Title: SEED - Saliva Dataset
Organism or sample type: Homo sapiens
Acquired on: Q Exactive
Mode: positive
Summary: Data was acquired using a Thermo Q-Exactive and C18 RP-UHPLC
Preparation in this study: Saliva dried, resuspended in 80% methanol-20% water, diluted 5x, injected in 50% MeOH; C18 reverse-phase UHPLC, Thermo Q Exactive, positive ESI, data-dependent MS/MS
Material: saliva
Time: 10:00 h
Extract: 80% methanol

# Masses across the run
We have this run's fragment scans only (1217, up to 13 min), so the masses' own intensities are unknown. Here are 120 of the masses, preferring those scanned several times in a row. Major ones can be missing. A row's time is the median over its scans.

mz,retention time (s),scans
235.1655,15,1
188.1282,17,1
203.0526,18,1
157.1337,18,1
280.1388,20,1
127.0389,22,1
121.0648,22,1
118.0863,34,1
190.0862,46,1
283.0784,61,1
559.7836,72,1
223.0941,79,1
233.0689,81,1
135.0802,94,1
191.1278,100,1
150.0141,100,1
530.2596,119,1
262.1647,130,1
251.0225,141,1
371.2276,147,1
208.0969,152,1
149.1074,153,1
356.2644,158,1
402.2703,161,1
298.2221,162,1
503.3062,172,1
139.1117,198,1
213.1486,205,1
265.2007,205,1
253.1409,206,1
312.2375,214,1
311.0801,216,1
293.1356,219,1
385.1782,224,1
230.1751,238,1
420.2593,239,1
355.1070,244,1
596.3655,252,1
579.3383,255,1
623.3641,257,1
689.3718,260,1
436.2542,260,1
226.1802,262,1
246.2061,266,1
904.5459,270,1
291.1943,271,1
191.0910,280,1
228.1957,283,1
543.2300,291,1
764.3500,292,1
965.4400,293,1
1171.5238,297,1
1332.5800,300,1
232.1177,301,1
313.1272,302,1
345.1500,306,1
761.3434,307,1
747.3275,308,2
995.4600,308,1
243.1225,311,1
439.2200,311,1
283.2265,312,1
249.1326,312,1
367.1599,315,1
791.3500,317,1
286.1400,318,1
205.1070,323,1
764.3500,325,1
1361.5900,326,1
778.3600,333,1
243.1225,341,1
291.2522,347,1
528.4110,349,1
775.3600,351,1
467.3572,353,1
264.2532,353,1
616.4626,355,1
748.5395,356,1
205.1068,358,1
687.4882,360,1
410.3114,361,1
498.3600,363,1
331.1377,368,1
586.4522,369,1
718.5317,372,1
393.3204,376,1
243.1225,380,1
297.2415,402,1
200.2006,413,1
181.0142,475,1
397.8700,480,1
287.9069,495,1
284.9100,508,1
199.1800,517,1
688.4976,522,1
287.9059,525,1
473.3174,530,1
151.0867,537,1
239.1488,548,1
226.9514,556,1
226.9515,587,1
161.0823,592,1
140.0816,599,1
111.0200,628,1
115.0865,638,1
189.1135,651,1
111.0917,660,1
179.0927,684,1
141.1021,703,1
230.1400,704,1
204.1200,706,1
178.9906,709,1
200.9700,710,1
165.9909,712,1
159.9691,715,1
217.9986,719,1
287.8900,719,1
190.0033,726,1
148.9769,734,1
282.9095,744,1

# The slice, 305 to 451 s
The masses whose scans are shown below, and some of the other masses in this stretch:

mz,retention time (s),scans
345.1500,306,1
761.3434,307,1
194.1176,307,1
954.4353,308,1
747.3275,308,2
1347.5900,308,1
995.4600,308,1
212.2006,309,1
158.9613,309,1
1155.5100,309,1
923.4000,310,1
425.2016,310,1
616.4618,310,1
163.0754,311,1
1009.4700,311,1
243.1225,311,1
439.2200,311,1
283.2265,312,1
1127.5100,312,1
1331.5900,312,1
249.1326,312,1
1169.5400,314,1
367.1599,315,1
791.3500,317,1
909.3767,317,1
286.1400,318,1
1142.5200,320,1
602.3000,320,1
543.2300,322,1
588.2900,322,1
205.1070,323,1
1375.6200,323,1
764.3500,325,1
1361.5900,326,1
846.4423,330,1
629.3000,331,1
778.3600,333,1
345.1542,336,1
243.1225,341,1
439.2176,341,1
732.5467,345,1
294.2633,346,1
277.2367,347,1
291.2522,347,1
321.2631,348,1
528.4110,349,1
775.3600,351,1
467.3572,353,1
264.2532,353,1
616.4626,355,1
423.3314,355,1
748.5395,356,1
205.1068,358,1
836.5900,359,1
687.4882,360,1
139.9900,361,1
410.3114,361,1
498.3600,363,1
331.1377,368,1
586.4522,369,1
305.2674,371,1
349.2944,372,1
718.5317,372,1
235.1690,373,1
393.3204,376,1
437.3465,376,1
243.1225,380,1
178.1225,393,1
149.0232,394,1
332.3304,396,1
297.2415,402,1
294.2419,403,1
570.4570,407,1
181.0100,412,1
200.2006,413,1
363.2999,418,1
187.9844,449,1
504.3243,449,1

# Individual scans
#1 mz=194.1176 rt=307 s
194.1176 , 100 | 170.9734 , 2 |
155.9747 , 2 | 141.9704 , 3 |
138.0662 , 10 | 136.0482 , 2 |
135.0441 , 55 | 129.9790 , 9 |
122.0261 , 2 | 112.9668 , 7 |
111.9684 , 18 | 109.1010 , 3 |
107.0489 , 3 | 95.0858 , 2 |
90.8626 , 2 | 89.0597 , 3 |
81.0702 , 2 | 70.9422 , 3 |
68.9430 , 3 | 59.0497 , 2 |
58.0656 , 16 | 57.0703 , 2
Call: C11H16NO2+; most likely C11H16NO2 as [M]+. No structure assigned. This scan alone may not settle the call. (p = 0.76).
Peak formulas, by exact mass:
  57.0703 C4H9+
  58.0656 C3H8N+
  59.0497 C3H7O+
  107.0489 C7H7O+ loss of C4H9NO
  109.1010 C8H13+ loss of C3H3NO2
  135.0441 C8H7O2+ loss of C3H9N
  194.1176 C11H16NO2+ (precursor)
Possible structures for C11H16NO2 [M]+ (probability):
  (4-carboxyphenyl)methyl-trimethylazanium, C[N+](C)(C)Cc1ccc(C(=O)O)cc1, p=0.42
  other, p=0.58

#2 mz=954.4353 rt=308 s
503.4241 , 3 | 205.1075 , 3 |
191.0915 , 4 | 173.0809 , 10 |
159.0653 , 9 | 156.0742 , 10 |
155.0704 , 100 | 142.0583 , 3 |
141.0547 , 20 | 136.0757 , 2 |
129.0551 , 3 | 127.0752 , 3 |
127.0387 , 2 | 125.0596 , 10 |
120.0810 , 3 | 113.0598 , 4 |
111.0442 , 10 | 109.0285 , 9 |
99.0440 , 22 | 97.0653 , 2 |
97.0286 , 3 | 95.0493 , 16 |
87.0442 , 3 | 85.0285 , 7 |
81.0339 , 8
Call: Small ions: 173.0809 C8H13O4+, 159.0653 C7H11O4+, 155.0704 C8H11O3+, 141.0547 C7H9O3+, 125.0596 C7H9O2+, 111.0442 C6H7O2+, 109.0285 C6H5O2+, 99.0440 C5H7O2+, 95.0493 C6H7O+, 85.0285 C4H5O2+, 81.0339 C5H5O+. No formula scored well. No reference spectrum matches.

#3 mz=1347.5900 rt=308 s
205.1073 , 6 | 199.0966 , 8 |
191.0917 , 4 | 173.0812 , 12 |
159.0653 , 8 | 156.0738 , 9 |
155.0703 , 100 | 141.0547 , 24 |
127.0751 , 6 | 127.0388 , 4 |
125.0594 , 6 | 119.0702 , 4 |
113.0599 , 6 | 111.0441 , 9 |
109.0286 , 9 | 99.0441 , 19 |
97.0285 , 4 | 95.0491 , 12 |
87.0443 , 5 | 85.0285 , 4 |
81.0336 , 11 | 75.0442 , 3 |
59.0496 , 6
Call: Small ions: 173.0812 C8H13O4+, 159.0653 C7H11O4+, 155.0703 C8H11O3+, 141.0547 C7H9O3+, 127.0751 C7H11O2+, 125.0594 C7H9O2+, 113.0599 C6H9O2+, 111.0441 C6H7O2+, 109.0286 C6H5O2+, 99.0441 C5H7O2+, 95.0491 C6H7O+, 81.0336 C5H5O+, 59.0496 C3H7O+. No formula scored well. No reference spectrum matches.

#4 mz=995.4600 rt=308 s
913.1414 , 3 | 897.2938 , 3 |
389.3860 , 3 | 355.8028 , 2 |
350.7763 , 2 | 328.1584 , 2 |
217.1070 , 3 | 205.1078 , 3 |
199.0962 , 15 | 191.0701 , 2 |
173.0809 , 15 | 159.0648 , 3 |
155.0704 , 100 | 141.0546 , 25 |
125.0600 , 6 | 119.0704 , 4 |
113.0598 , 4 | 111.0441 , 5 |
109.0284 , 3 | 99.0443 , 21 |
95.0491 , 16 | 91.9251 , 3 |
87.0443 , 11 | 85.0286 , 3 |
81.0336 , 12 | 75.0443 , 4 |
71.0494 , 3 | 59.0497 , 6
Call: Small ions: 173.0809 C8H13O4+, 155.0704 C8H11O3+, 141.0546 C7H9O3+, 125.0600 C7H9O2+, 111.0441 C6H7O2+, 99.0443 C5H7O2+, 95.0491 C6H7O+, 87.0443 C4H7O2+, 81.0336 C5H5O+, 59.0497 C3H7O+. No formula scored well. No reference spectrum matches.

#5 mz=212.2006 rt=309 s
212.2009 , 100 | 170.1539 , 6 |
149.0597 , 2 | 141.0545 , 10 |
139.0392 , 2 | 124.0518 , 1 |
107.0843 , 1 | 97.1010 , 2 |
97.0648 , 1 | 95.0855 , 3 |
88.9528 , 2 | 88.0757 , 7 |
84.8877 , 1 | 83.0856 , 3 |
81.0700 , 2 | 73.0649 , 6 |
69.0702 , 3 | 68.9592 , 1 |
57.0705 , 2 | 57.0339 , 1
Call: Ion formula C13H26NO+; adduct and structure open. (p = 0.96). Likely class: Prenol lipids.
Peak formulas, by exact mass:
  57.0339 C3H5O+
  57.0705 C4H9+
  69.0702 C5H9+
  73.0649 C4H9O+
  81.0700 C6H9+
  83.0856 C6H11+
  88.0757 C4H10NO+
  95.0855 C7H11+
  97.0648 C6H9O+
  97.1010 C7H13+
  170.1539 C10H20NO+ loss of C3H6
  212.2009 C13H26NO+ (precursor)

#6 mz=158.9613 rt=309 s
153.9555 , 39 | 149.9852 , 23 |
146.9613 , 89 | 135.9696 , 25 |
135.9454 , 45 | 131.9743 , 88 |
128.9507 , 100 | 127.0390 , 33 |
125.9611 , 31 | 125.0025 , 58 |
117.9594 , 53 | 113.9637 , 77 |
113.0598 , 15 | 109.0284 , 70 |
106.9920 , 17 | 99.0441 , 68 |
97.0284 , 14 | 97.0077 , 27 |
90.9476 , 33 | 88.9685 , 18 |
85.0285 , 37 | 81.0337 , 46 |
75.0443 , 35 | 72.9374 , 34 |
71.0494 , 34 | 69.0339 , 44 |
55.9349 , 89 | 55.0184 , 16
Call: Reads as salt cluster ion. (p = 0.80)

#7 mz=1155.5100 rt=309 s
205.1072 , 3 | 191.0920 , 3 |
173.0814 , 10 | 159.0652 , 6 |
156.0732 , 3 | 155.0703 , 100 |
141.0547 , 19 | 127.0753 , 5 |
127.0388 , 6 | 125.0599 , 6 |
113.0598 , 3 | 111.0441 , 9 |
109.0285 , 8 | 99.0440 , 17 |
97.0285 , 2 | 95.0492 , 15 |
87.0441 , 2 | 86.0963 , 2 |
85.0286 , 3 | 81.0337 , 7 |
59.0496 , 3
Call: Small ions: 159.0652 C7H11O4+, 155.0703 C8H11O3+, 141.0547 C7H9O3+, 127.0753 C7H11O2+, 127.0388 C6H7O3+, 125.0599 C7H9O2+, 111.0441 C6H7O2+, 109.0285 C6H5O2+, 99.0440 C5H7O2+, 95.0492 C6H7O+, 81.0337 C5H5O+. No formula scored well. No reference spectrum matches.

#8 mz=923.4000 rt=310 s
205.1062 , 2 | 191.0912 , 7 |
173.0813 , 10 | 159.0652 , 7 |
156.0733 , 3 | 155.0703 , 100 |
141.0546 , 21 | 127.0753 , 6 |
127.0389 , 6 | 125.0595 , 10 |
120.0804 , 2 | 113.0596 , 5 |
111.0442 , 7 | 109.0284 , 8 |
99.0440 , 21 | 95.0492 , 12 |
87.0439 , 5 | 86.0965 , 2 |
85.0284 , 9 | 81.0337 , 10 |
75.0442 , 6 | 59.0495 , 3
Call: Small ions: 173.0813 C8H13O4+, 159.0652 C7H11O4+, 155.0703 C8H11O3+, 141.0546 C7H9O3+, 127.0753 C7H11O2+, 127.0389 C6H7O3+, 125.0595 C7H9O2+, 113.0596 C6H9O2+, 111.0442 C6H7O2+, 109.0284 C6H5O2+, 99.0440 C5H7O2+, 95.0492 C6H7O+, 85.0284 C4H5O2+, 81.0337 C5H5O+, 75.0442 C3H7O2+. No formula scored well. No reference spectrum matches.

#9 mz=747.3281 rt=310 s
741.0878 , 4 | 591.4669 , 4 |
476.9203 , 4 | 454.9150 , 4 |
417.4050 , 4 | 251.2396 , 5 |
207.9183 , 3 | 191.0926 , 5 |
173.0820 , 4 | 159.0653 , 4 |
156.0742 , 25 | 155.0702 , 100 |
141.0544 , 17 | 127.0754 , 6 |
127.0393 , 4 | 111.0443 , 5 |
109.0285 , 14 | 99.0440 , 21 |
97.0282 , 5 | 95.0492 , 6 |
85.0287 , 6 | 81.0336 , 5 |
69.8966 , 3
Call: Tentative composition C31H55O20+. This ion alone may not settle the call. (p = 0.53).
Peak formulas, by exact mass:
  81.0336 C5H5O+
  85.0287 C4H5O2+
  95.0492 C6H7O+
  97.0282 C5H5O2+
  99.0440 C5H7O2+
  109.0285 C6H5O2+
  111.0443 C6H7O2+
  127.0393 C6H7O3+
  127.0754 C7H11O2+
  141.0544 C7H9O3+
  155.0702 C8H11O3+

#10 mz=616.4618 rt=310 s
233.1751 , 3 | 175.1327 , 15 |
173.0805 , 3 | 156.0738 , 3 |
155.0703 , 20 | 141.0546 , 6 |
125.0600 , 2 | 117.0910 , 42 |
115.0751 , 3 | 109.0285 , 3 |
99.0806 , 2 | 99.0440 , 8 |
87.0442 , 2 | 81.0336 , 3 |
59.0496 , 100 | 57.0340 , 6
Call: Likely PPG (10), CC(O)COC(C)COC(C)COC(C)COC(C)COC(C)COC(C)COC(C)COC(C)COC(C)CO (C30H62O11, [M+NH4]+). (p = 0.79). Likely class: Organooxygen compounds.
Peak formulas, by exact mass:
  57.0340 C3H5O+
  59.0496 C3H7O+
  99.0440 C5H7O2+
  117.0910 C6H13O2+
  141.0546 C7H9O3+
  155.0703 C8H11O3+
  175.1327 C9H19O3+
Possible structures for C30H62O11 [M+NH4]+ (probability):
  PPG (10), CC(O)COC(C)COC(C)COC(C)COC(C)COC(C)COC(C)COC(C)COC(C)COC(C)CO, p=0.79
  CC(O)COC(C)COC(C)COC(C)COC(C)COCC(C)OCC(C)OCC(C)OCC(C)OCC(C)O, p=0.06
  other, p=0.15

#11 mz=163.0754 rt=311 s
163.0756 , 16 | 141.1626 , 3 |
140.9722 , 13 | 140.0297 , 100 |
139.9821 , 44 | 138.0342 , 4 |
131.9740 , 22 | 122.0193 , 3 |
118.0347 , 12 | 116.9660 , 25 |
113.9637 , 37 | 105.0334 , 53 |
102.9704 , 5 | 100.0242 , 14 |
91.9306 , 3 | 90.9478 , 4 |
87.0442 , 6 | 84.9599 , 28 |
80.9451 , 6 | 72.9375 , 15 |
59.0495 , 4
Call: Ion formula C10H11O2+; adduct and structure open. This scan alone may not settle the call. Some main peaks are unassigned, so the spectrum may be mixed.

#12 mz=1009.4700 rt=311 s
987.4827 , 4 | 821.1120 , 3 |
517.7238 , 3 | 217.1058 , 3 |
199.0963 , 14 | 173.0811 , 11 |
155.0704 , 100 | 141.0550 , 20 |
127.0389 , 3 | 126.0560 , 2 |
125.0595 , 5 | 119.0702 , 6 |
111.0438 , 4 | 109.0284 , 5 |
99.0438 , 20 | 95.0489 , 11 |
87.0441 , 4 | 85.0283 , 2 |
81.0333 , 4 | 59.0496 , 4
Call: Small ions: 173.0811 C8H13O4+, 155.0704 C8H11O3+, 141.0550 C7H9O3+, 125.0595 C7H9O2+, 119.0702 C5H11O3+, 109.0284 C6H5O2+, 99.0438 C5H7O2+, 95.0489 C6H7O+. No formula scored well. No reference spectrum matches.

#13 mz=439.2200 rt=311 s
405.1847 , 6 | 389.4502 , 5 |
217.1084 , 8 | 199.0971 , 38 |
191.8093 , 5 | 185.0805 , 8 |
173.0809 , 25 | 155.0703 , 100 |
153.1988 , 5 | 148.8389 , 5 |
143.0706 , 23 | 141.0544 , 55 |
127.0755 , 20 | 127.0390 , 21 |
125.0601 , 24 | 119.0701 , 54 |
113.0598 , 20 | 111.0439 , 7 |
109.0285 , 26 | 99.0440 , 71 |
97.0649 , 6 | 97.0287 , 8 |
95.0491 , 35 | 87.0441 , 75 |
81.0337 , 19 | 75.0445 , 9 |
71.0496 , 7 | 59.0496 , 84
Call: Small ions: 173.0809 C8H13O4+, 155.0703 C8H11O3+, 143.0706 C7H11O3+, 141.0544 C7H9O3+, 127.0755 C7H11O2+, 127.0390 C6H7O3+, 125.0601 C7H9O2+, 119.0701 C5H11O3+, 113.0598 C6H9O2+, 111.0439 C6H7O2+, 109.0285 C6H5O2+, 99.0440 C5H7O2+, 97.0649 C6H9O+, 97.0287 C5H5O2+, 95.0491 C6H7O+, 87.0441 C4H7O2+, 81.0337 C5H5O+, 75.0445 C3H7O2+, 71.0496 C4H7O+, 59.0496 C3H7O+. No formula scored well. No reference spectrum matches.

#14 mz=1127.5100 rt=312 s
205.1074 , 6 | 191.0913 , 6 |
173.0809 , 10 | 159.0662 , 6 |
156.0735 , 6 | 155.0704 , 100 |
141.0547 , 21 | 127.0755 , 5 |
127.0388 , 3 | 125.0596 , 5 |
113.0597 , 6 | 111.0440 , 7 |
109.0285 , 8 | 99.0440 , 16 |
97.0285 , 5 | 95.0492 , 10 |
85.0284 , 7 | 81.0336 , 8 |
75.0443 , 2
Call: Small ions: 173.0809 C8H13O4+, 159.0662 C8H7N4+, 155.0704 C8H11O3+, 141.0547 C7H9O3+, 125.0596 C7H9O2+, 113.0597 C6H9O2+, 111.0440 C6H7O2+, 109.0285 C6H5O2+, 99.0440 C5H7O2+, 95.0492 C6H7O+, 85.0284 C4H5O2+, 81.0336 C5H5O+. No formula scored well. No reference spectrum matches.

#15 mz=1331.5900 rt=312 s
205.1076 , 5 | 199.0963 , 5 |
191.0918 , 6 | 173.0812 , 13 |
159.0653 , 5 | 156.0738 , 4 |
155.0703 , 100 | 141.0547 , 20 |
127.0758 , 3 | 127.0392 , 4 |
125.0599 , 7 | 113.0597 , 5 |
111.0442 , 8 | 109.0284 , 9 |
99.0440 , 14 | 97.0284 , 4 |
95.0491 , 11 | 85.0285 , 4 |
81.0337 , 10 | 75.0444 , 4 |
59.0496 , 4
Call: Small ions: 173.0812 C8H13O4+, 159.0653 C7H11O4+, 155.0703 C8H11O3+, 141.0547 C7H9O3+, 125.0599 C7H9O2+, 111.0442 C6H7O2+, 109.0284 C6H5O2+, 99.0440 C5H7O2+, 95.0491 C6H7O+, 81.0337 C5H5O+. No formula scored well. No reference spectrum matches.

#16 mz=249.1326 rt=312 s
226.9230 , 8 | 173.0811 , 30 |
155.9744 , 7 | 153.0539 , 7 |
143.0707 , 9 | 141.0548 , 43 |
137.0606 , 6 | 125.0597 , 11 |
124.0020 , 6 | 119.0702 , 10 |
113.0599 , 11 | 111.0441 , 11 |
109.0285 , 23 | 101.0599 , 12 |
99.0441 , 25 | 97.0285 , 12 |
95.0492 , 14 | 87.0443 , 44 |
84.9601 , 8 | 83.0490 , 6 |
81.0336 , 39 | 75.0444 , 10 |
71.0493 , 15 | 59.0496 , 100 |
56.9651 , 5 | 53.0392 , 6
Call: Tentative composition C11H21O6+. (p = 0.85).
Peak formulas, by exact mass:
  53.0392 C4H5+
  59.0496 C3H7O+
  71.0493 C4H7O+
  75.0444 C3H7O2+
  81.0336 C5H5O+
  83.0490 C5H7O+
  87.0443 C4H7O2+
  95.0492 C6H7O+
  97.0285 C5H5O2+
  99.0441 C5H7O2+
  101.0599 C5H9O2+
  109.0285 C6H5O2+
  111.0441 C6H7O2+
  113.0599 C6H9O2+
  119.0702 C5H11O3+
  125.0597 C7H9O2+
  137.0606 C8H9O2+
  143.0707 C7H11O3+
  153.0539 C8H9O3+
  173.0811 C8H13O4+ loss of C3H8O2

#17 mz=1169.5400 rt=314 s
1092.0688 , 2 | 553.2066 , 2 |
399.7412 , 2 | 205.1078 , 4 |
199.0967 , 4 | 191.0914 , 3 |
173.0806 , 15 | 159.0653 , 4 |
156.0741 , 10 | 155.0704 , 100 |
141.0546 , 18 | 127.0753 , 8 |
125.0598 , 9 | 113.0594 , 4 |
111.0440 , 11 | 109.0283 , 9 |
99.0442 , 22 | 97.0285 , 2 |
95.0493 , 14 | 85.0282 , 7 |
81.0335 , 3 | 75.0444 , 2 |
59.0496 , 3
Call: Small ions: 155.0704 C8H11O3+, 141.0546 C7H9O3+, 127.0753 C7H11O2+, 125.0598 C7H9O2+, 111.0440 C6H7O2+, 109.0283 C6H5O2+, 99.0442 C5H7O2+, 95.0493 C6H7O+, 85.0282 C4H5O2+. No formula scored well. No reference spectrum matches.

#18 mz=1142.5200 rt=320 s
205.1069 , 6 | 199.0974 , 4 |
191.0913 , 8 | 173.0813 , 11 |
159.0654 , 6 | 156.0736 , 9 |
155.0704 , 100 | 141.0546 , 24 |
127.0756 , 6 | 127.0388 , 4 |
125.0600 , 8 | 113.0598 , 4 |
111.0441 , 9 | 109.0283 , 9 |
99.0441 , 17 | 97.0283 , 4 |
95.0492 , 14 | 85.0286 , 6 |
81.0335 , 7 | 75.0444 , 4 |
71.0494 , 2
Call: Small ions: 159.0654 C7H11O4+, 155.0704 C8H11O3+, 141.0546 C7H9O3+, 127.0756 C7H11O2+, 125.0600 C7H9O2+, 111.0441 C6H7O2+, 109.0283 C6H5O2+, 99.0441 C5H7O2+, 95.0492 C6H7O+, 85.0286 C4H5O2+, 81.0335 C5H5O+. No formula scored well. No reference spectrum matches.

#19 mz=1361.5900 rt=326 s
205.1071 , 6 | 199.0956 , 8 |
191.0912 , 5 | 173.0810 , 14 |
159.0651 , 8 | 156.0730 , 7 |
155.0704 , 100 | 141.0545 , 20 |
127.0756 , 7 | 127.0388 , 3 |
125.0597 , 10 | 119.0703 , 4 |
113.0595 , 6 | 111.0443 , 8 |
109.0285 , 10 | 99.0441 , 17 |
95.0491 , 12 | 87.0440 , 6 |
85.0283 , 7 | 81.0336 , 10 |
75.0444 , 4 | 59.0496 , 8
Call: Small ions: 173.0810 C8H13O4+, 159.0651 C7H11O4+, 155.0704 C8H11O3+, 141.0545 C7H9O3+, 127.0756 C7H11O2+, 125.0597 C7H9O2+, 113.0595 C6H9O2+, 111.0443 C6H7O2+, 109.0285 C6H5O2+, 99.0441 C5H7O2+, 95.0491 C6H7O+, 87.0440 C4H7O2+, 85.0283 C4H5O2+, 81.0336 C5H5O+, 59.0496 C3H7O+. No formula scored well. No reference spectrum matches.

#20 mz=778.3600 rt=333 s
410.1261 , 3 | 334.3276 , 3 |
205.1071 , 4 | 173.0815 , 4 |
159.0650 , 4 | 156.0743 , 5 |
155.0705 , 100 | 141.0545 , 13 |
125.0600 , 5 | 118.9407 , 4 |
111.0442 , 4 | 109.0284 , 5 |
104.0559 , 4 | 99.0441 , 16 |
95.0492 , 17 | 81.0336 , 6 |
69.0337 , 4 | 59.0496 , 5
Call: Small ions: 155.0705 C8H11O3+, 141.0545 C7H9O3+, 109.0284 C6H5O2+, 99.0441 C5H7O2+, 95.0492 C6H7O+, 81.0336 C5H5O+. No formula scored well. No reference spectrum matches.

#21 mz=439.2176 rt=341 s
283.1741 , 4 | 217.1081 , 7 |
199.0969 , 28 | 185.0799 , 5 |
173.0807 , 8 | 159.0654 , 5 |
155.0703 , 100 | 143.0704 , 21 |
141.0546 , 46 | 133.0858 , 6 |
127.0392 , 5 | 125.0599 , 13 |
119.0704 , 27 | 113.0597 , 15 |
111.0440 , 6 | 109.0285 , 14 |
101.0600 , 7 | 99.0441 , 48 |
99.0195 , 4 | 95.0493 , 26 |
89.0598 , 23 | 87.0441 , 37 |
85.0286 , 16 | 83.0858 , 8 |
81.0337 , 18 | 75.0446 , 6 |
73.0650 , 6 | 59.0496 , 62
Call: Tentative composition C19H35O11+. (p = 0.81).
Peak formulas, by exact mass:
  59.0496 C3H7O+
  73.0650 C4H9O+
  75.0446 C3H7O2+
  81.0337 C5H5O+
  83.0858 C6H11+
  85.0286 C4H5O2+
  87.0441 C4H7O2+
  89.0598 C4H9O2+
  95.0493 C6H7O+
  99.0441 C5H7O2+
  101.0600 C5H9O2+
  109.0285 C6H5O2+
  111.0440 C6H7O2+
  113.0597 C6H9O2+
  119.0704 C5H11O3+
  125.0599 C7H9O2+
  127.0392 C6H7O3+
  133.0858 C6H13O3+
  141.0546 C7H9O3+
  143.0704 C7H11O3+
  155.0703 C8H11O3+
  159.0654 C7H11O4+
  173.0807 C8H13O4+
  185.0799 C9H13O4+
  199.0969 C10H15O4+
  217.1081 C10H17O5+

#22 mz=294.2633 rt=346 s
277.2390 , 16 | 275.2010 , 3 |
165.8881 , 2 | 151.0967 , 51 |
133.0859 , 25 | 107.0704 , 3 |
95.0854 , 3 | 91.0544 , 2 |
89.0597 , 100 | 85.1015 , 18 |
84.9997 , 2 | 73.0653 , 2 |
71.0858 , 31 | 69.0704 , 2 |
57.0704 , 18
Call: C15H36NO4+; most likely C15H32O4 as [M+NH4]+. No structure assigned. (p = 0.97).
Peak formulas, by exact mass:
  57.0704 C4H9+
  71.0858 C5H11+
  85.1015 C6H13+
  151.0967 C6H15O4+
Possible structures for C15H32O4 [M+NH4]+ (probability):
  2-[2-(2-nonoxyethoxy)ethoxy]ethanol, CCCCCCCCCOCCOCCOCCO, p=0.49
  2-[2-[2-(7-methyloctoxy)ethoxy]ethoxy]ethanol, CC(C)CCCCCCOCCOCCOCCO, p=0.04
  2-[2-[2-(6-methyloctoxy)ethoxy]ethoxy]ethanol, CCC(C)CCCCCOCCOCCOCCO, p=0.04
  other, p=0.43

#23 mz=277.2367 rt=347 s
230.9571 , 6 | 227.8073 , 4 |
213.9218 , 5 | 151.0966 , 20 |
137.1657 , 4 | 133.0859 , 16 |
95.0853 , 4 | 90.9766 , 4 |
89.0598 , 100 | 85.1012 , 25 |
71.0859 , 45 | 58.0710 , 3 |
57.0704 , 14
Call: Elutes with scan 22, and the two masses fit one molecule, C15H32O4, as [M+NH4]+ there and [M+H]+ here. [M+H]+ of C15H32O4; best candidate, uncertain: 2-[2-(2-nonoxyethoxy)ethoxy]ethanol, CCCCCCCCCOCCOCCOCCO. (p = 0.63). Likely class: Organooxygen compounds.
Peak formulas, by exact mass:
  57.0704 C4H9+
  71.0859 C5H11+
  85.1012 C6H13+
  95.0853 C7H11+
  151.0966 C6H15O4+
Possible structures for C15H32O4 [M+H]+ (probability):
  2-[2-(2-nonoxyethoxy)ethoxy]ethanol, CCCCCCCCCOCCOCCOCCO, p=0.63
  other, p=0.37

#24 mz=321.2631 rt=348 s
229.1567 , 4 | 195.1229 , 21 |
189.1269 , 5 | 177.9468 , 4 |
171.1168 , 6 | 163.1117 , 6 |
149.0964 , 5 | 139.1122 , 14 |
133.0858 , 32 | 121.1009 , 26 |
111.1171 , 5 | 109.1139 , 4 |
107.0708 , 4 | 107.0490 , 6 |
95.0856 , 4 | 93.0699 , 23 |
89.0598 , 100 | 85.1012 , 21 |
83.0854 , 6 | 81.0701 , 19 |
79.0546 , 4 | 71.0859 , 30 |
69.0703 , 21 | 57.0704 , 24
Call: C17H37O5+; most likely C17H36O5 as [M+H]+. No structure assigned. (p = 0.93). Likely class: Organooxygen compounds.
Peak formulas, by exact mass:
  57.0704 C4H9+
  69.0703 C5H9+
  71.0859 C5H11+
  81.0701 C6H9+
  83.0854 C6H11+
  85.1012 C6H13+
  93.0699 C7H9+
  107.0490 C7H7O+
  107.0708 C4H11O3+
  111.1171 C8H15+
  121.1009 C9H13+
  139.1122 C9H15O+
  149.0964 C10H13O+
  163.1117 C11H15O+
  195.1229 C8H19O5+

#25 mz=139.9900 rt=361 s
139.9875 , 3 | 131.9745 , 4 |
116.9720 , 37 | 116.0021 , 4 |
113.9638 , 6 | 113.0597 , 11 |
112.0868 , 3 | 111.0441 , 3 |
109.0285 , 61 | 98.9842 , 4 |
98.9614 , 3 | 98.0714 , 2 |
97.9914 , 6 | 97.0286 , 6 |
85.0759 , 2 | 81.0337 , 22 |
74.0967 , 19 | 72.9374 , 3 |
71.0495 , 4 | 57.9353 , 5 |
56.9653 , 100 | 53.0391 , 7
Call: No formula scored well. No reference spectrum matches.

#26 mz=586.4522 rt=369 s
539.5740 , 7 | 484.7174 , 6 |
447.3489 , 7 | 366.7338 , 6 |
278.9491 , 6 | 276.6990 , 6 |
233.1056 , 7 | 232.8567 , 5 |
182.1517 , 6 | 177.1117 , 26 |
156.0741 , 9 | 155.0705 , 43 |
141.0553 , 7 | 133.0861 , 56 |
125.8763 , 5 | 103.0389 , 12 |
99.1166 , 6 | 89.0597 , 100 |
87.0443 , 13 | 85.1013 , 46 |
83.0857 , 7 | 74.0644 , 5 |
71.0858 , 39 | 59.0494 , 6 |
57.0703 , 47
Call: C29H64NO10+; most likely C29H60O10 as [M+NH4]+. No structure assigned. (p = 0.95). Likely class: Organooxygen compounds.
Peak formulas, by exact mass:
  57.0703 C4H9+
  59.0494 C3H7O+
  71.0858 C5H11+
  83.0857 C6H11+
  85.1013 C6H13+
  87.0443 C4H7O2+
  89.0597 C4H9O2+
  99.1166 C7H15+
  103.0389 C4H7O3+
  133.0861 C6H13O3+
  141.0553 C7H9O3+
  155.0705 C8H11O3+
  177.1117 C8H17O4+
Possible structures for C29H60O10 [M+NH4]+ (probability):
  CCCCCCCCCCCOCCOCCOCCOCCOCCOCCOCCOCCOCCO, p=0.52
  other, p=0.48

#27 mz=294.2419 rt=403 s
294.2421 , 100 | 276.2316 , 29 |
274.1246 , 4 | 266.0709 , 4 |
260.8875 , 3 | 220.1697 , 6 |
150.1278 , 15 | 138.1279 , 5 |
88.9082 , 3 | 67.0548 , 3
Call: C18H32NO2+; most likely C18H31NO2 as [M+H]+. No structure assigned. (p = 0.93).
Peak formulas, by exact mass:
  67.0548 C5H7+
  138.1279 C9H16N+
  150.1278 C10H16N+
  220.1697 C14H22NO+ loss of C4H10O
  276.2316 C18H30NO+ loss of H2O
  294.2421 C18H32NO2+ (precursor)

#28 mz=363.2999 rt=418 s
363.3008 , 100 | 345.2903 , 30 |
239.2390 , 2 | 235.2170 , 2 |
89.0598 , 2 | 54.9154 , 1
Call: Ion formula C22H39N2O2+; adduct and structure open. (p = 0.97).
Peak formulas, by exact mass:
  235.2170 C15H27N2+
  345.2903 C22H37N2O+ loss of H2O
  363.3008 C22H39N2O2+ (precursor)

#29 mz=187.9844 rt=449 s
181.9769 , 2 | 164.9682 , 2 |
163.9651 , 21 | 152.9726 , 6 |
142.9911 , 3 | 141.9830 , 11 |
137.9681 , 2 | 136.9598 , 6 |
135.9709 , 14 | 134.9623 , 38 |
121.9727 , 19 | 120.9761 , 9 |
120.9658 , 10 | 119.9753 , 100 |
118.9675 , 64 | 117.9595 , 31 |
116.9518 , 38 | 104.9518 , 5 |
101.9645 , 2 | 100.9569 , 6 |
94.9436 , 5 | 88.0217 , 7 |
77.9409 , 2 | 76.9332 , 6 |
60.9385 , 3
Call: Reads as inorganic or metal-containing ion. (p = 0.80)

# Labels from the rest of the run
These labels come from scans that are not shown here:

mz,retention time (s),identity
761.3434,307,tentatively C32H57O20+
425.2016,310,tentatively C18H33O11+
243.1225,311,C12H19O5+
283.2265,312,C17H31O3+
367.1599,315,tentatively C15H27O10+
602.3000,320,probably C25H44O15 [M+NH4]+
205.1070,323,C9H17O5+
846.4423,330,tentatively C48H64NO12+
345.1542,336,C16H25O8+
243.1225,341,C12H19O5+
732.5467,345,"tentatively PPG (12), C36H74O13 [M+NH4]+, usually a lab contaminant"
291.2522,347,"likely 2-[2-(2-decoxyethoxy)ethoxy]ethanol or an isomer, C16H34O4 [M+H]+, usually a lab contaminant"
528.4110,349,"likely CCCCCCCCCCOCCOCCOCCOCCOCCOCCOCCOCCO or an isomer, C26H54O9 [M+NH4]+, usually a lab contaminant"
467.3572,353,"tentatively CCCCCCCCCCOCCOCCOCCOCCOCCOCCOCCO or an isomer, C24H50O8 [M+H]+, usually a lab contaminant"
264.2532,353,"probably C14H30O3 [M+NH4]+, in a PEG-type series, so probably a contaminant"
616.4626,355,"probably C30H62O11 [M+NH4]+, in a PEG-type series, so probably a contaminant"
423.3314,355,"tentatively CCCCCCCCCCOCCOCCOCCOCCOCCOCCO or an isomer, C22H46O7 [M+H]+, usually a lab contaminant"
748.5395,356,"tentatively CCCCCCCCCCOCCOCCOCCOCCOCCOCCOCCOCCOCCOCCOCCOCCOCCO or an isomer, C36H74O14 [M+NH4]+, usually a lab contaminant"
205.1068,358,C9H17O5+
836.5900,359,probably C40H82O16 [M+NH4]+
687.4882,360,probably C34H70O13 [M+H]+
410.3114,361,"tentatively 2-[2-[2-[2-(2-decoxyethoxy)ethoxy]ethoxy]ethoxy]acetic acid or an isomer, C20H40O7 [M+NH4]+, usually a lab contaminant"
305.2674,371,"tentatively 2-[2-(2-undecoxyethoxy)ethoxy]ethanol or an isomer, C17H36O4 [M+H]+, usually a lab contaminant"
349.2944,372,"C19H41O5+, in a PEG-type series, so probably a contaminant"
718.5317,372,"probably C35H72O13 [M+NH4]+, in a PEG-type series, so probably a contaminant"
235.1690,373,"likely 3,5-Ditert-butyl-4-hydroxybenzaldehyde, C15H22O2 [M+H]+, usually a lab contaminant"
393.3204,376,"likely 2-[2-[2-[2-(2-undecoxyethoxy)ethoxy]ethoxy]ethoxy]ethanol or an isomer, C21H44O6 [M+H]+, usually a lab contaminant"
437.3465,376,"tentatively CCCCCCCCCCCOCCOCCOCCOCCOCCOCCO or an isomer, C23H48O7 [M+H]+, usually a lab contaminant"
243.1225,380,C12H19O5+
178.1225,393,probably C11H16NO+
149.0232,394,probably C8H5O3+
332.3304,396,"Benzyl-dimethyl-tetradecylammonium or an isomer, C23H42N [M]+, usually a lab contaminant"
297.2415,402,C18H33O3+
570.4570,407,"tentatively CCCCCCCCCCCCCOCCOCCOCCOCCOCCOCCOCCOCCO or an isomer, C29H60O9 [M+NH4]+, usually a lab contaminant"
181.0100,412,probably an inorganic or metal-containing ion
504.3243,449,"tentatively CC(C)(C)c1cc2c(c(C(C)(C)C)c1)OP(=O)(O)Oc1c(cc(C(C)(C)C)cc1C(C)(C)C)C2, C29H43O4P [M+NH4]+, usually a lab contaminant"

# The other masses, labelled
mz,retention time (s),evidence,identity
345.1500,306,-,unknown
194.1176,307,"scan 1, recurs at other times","probably C11H16NO2 [M]+ (perhaps background, or a peak's tail)"
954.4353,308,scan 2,unknown
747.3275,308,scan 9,tentatively C31H55O20+
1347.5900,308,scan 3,unknown
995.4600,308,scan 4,unknown
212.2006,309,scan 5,C13H26NO+
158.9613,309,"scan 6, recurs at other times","probably a salt cluster ion (perhaps background, or a peak's tail)"
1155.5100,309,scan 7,unknown
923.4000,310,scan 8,unknown
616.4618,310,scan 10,"likely PPG (10), C30H62O11 [M+NH4]+, usually a lab contaminant"
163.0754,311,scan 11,probably C10H11O2+ (the spectrum may be mixed)
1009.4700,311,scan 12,unknown
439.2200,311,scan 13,unknown
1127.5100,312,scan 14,unknown
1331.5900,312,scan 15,unknown
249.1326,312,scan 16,tentatively C11H21O6+
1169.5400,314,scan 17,unknown
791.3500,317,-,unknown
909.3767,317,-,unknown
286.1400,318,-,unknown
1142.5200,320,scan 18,unknown
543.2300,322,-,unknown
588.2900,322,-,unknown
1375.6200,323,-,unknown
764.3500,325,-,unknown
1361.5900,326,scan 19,unknown
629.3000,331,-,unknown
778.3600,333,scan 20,unknown
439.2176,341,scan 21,tentatively C19H35O11+
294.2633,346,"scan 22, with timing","probably [M+NH4]+ of the molecule that gives 277.2367 (tentatively 2-[2-(2-nonoxyethoxy)ethoxy]ethanol), usually a lab contaminant"
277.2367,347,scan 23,"tentatively 2-[2-(2-nonoxyethoxy)ethoxy]ethanol, C15H32O4 [M+H]+, usually a lab contaminant"
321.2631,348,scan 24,probably C17H36O5 [M+H]+
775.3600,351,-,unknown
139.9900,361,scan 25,unknown
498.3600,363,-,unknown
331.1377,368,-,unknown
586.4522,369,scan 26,"probably C29H60O10 [M+NH4]+, in a PEG-type series, so probably a contaminant"
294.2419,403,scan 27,probably C18H31NO2 [M+H]+
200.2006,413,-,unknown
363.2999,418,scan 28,C22H39N2O2+
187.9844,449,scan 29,probably an inorganic or metal-containing ion

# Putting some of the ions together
- At 347 s, 2 masses probably come from one molecule, tentatively 2-[2-(2-nonoxyethoxy)ethoxy]ethanol (C15H32O4), usually a lab contaminant: 277.2367 [M+H]+ and 294.2633 [M+NH4]+.